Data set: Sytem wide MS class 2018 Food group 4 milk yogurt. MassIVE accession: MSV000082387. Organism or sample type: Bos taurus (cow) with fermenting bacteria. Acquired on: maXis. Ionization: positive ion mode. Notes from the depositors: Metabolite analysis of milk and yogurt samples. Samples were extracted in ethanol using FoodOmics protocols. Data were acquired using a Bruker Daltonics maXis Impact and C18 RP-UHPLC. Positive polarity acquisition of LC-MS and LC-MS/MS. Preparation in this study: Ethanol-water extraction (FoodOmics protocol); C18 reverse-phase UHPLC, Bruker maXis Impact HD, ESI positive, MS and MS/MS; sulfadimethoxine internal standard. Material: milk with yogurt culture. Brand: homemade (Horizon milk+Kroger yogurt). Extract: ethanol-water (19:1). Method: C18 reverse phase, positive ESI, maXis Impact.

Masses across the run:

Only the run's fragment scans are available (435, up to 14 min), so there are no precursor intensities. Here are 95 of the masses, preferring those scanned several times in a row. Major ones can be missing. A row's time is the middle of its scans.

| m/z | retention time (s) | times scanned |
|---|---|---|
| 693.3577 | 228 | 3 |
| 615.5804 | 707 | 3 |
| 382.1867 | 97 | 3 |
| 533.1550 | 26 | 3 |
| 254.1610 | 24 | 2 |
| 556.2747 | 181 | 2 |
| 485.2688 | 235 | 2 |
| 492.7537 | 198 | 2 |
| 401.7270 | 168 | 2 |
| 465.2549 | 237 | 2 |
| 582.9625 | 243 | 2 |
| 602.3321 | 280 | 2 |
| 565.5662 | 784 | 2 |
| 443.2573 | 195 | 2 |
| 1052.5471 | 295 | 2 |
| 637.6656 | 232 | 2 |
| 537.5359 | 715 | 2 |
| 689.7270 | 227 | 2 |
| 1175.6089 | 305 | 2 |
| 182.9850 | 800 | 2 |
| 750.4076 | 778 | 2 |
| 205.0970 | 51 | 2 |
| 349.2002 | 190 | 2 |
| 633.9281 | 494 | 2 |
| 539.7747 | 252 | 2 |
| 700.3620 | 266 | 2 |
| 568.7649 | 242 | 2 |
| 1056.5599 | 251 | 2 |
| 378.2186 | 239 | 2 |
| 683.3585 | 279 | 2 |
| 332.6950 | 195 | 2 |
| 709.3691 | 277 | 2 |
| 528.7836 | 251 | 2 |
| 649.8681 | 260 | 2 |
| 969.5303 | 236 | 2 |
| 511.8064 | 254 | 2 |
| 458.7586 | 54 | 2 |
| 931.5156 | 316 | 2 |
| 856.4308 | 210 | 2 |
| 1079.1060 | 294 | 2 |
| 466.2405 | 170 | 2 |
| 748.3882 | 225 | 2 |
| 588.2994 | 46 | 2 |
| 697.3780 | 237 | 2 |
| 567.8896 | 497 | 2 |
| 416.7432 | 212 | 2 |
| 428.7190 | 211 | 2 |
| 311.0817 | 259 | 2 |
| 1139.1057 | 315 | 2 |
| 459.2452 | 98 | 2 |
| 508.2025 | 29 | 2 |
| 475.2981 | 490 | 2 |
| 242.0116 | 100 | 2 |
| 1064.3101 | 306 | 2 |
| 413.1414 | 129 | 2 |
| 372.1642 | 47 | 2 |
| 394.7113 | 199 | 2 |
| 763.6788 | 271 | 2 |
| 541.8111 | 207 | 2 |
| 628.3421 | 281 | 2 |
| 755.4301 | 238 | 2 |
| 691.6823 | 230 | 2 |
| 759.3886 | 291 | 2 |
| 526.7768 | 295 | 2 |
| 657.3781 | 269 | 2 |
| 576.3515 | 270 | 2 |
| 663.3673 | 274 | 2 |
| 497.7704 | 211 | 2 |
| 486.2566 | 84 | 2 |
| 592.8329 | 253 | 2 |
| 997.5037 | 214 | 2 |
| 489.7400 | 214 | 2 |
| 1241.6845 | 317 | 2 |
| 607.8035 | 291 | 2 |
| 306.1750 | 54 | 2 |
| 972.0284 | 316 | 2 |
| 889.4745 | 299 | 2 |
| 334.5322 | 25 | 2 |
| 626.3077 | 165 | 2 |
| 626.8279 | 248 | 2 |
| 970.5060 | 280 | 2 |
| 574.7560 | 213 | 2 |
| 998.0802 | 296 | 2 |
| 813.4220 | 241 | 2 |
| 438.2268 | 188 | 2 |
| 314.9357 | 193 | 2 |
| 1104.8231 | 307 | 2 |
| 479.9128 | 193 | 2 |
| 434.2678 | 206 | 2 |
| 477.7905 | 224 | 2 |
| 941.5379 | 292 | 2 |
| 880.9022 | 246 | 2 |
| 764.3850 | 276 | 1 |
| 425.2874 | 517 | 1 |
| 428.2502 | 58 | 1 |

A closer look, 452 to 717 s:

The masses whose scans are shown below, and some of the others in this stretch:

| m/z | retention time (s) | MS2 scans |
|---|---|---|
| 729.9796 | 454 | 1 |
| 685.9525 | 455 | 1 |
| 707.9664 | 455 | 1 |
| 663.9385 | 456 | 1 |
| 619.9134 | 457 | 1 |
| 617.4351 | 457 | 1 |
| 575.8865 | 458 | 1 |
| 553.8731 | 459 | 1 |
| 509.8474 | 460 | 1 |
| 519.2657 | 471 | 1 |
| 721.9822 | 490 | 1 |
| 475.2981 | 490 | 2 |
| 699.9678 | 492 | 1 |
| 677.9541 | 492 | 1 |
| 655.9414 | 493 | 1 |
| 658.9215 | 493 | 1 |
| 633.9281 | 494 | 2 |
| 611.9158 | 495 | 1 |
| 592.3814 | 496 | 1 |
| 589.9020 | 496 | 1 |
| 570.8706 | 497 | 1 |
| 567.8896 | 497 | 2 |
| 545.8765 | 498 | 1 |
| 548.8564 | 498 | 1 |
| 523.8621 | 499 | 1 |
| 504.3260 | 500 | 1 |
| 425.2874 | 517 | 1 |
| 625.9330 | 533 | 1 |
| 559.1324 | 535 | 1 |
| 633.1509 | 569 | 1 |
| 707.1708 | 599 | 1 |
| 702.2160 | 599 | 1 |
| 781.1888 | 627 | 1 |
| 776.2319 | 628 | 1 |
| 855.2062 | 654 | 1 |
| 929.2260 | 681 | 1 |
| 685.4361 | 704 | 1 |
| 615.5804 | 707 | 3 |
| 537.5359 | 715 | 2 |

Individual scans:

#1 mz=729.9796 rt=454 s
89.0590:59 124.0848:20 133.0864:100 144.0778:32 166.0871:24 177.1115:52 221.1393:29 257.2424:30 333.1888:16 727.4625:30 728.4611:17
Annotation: Fragments with one fitting formula: 133.0864 C6H13O3+, 89.0590 C4H9O2+. No formula scored well. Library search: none.

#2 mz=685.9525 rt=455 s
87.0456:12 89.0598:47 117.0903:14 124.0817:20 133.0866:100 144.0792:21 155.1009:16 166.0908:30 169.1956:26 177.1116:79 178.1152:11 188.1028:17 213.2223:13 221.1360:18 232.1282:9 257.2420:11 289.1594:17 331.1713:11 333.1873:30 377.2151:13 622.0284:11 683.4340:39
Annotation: Fragments with one fitting formula: 169.1956 C12H25+, 133.0866 C6H13O3+, 89.0598 C4H9O2+. No formula scored well. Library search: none.

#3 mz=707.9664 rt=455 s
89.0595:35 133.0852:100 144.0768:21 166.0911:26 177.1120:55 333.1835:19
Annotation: Fragments with one fitting formula: 144.0768 C5H10N3O2+, 89.0595 C4H9O2+. No formula scored well. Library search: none.

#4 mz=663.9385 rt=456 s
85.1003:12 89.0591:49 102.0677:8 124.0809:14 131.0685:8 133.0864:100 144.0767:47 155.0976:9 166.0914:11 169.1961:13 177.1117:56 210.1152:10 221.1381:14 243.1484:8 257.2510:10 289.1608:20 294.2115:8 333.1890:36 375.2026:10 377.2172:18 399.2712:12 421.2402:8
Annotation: Fragments with one fitting formula: 144.0767 C5H10N3O2+, 133.0864 C6H13O3+, 89.0591 C4H9O2+. No formula scored well. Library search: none.

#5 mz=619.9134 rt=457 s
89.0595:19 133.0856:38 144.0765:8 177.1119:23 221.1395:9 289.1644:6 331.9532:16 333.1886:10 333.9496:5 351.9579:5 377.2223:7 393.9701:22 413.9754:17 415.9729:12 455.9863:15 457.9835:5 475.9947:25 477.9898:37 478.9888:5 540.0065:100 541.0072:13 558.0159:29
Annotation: Fragments with one fitting formula: 144.0765 C5H10N3O2+, 89.0595 C4H9O2+. No formula scored well. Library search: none.

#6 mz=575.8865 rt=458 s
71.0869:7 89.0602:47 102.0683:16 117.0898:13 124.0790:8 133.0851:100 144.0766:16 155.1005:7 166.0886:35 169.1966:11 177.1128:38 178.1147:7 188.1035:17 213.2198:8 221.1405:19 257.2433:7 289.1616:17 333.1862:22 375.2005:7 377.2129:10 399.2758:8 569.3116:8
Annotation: Fragments with one fitting formula: 144.0766 C5H10N3O2+, 89.0602 C4H9O2+. No formula scored well. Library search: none.

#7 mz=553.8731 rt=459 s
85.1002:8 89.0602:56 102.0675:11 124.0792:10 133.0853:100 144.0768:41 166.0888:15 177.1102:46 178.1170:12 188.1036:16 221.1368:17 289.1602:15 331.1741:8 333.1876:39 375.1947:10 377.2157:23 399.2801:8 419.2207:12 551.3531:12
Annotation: Fragments with one fitting formula: 144.0768 C5H10N3O2+, 89.0602 C4H9O2+. No formula scored well. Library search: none.

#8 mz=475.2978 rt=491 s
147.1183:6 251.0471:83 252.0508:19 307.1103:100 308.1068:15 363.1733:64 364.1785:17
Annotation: Ion C28H44O4P+, likely [M+H]+ of C28H43O4P; structure open. Class: Organic phosphoric acids and derivatives.
Peak assignments: 251.0471 = C12H12O4P+ | 307.1103 = C16H20O4P+ | 363.1733 = C20H28O4P+

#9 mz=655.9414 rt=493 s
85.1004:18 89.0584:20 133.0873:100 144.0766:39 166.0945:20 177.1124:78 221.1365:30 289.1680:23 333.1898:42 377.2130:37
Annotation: Fragments with one fitting formula: 144.0766 C5H10N3O2+, 85.1004 C6H13+. No formula scored well. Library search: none.

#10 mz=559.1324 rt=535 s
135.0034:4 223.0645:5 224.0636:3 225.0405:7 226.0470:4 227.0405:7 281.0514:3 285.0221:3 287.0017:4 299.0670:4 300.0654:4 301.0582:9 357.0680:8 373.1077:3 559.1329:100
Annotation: Reads as siloxane background ion. This scan alone may not settle the call.

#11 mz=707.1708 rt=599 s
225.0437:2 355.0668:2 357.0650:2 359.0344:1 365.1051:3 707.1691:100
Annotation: Reads as siloxane background ion. This scan alone may not settle the call.

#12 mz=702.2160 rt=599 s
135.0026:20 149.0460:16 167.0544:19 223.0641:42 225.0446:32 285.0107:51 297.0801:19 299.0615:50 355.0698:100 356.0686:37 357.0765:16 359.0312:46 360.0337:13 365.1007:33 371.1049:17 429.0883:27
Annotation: Reads as siloxane background ion.

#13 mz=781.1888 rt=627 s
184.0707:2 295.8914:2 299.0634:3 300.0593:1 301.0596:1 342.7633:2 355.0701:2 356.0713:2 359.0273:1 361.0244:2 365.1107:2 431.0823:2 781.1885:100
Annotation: Reads as siloxane background ion. This scan alone may not settle the call.

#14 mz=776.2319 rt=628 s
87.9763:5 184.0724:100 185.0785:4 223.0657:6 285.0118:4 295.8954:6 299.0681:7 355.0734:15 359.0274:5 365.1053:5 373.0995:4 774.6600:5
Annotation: Reads as siloxane background ion.

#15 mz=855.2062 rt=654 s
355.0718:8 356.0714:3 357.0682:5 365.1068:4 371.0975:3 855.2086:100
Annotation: Ion formula probably C42H40NaO18+. This scan alone may not settle the call.
Peak assignments: 356.0714 = C13H17NaO10+• | 371.0975 = C16H19O10+ | 855.2086 = C42H40NaO18+ (precursor)

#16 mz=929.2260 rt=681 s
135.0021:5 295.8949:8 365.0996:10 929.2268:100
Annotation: Reads as siloxane background ion. This scan alone may not settle the call.

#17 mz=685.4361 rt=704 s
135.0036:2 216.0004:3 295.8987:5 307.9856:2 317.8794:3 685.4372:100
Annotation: Composition C42H63NaO4P+; not identified further. This ion alone may not settle the call.

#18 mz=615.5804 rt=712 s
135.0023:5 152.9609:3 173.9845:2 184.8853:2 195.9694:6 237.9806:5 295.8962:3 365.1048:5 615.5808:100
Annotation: Composition C38H76N2NaO2+; not identified further. This ion alone may not settle the call.

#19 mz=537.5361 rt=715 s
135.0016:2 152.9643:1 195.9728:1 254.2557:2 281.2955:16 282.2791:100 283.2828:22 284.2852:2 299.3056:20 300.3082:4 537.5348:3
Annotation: [M+H]+ of C34H68N2O2; a weak lead is N-[2-(hexadecanoylamino)ethyl]hexadecanamide, CCCCCCCCCCCCCCCC(=O)NCCNC(=O)CCCCCCCCCCCCCCC or something close to it. Class: Fatty Acyls.
Peak assignments: 281.2955 = C18H37N2+ | 282.2791 = C18H36NO+ | 299.3056 = C18H39N2O+ | 537.5348 = C34H69N2O2+ (precursor)

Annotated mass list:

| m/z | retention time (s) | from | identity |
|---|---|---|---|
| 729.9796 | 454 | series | likely an ethoxylated polymer, in a series 44.026 Da apart in neutral mass |
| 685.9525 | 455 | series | likely an ethoxylated polymer, in a series 44.026 Da apart in neutral mass |
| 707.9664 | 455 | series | likely an ethoxylated polymer, in a series 44.026 Da apart in neutral mass |
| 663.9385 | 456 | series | likely an ethoxylated polymer, in a series 44.026 Da apart in neutral mass |
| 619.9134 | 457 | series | likely an ethoxylated polymer, in a series 44.026 Da apart in neutral mass |
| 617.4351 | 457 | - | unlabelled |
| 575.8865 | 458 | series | likely an ethoxylated polymer, in a series 44.026 Da apart in neutral mass |
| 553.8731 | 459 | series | likely an ethoxylated polymer, in a series 44.026 Da apart in neutral mass |
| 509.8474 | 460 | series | likely an ethoxylated polymer, in a series 44.026 Da apart in neutral mass |
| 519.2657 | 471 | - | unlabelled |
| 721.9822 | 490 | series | likely an ethoxylated polymer, in a series 44.026 Da apart in neutral mass |
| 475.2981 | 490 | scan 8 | probably C28H43O4P [M+H]+ |
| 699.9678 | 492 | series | likely an ethoxylated polymer, in a series 44.026 Da apart in neutral mass |
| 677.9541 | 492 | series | likely an ethoxylated polymer, in a series 44.026 Da apart in neutral mass |
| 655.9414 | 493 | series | likely an ethoxylated polymer, in a series 44.026 Da apart in neutral mass |
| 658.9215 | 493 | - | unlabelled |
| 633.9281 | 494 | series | likely an ethoxylated polymer, in a series 44.026 Da apart in neutral mass |
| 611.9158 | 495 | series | likely an ethoxylated polymer, in a series 44.026 Da apart in neutral mass |
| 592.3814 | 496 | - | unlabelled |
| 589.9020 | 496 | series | likely an ethoxylated polymer, in a series 44.026 Da apart in neutral mass |
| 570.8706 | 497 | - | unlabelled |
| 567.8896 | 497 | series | likely an ethoxylated polymer, in a series 44.026 Da apart in neutral mass |
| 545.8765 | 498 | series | likely an ethoxylated polymer, in a series 44.026 Da apart in neutral mass |
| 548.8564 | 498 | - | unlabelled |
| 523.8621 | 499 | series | likely an ethoxylated polymer, in a series 44.026 Da apart in neutral mass |
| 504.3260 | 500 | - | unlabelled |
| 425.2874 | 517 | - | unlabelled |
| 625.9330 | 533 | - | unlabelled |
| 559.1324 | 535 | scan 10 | probably a siloxane background ion |
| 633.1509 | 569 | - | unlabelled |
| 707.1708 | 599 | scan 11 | probably a siloxane background ion |
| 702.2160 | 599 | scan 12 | probably a siloxane background ion |
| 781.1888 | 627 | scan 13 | probably a siloxane background ion |
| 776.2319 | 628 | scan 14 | probably a siloxane background ion |
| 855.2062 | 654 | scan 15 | tentatively C42H40NaO18+ |
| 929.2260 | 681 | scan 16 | probably a siloxane background ion |
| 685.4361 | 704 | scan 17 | probably C42H63NaO4P+ |
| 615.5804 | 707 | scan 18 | probably C38H76N2NaO2+ |
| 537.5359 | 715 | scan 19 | tentatively N-[2-(hexadecanoylamino)ethyl]hexadecanamide or an isomer, C34H68N2O2 [M+H]+, usually a lab contaminant |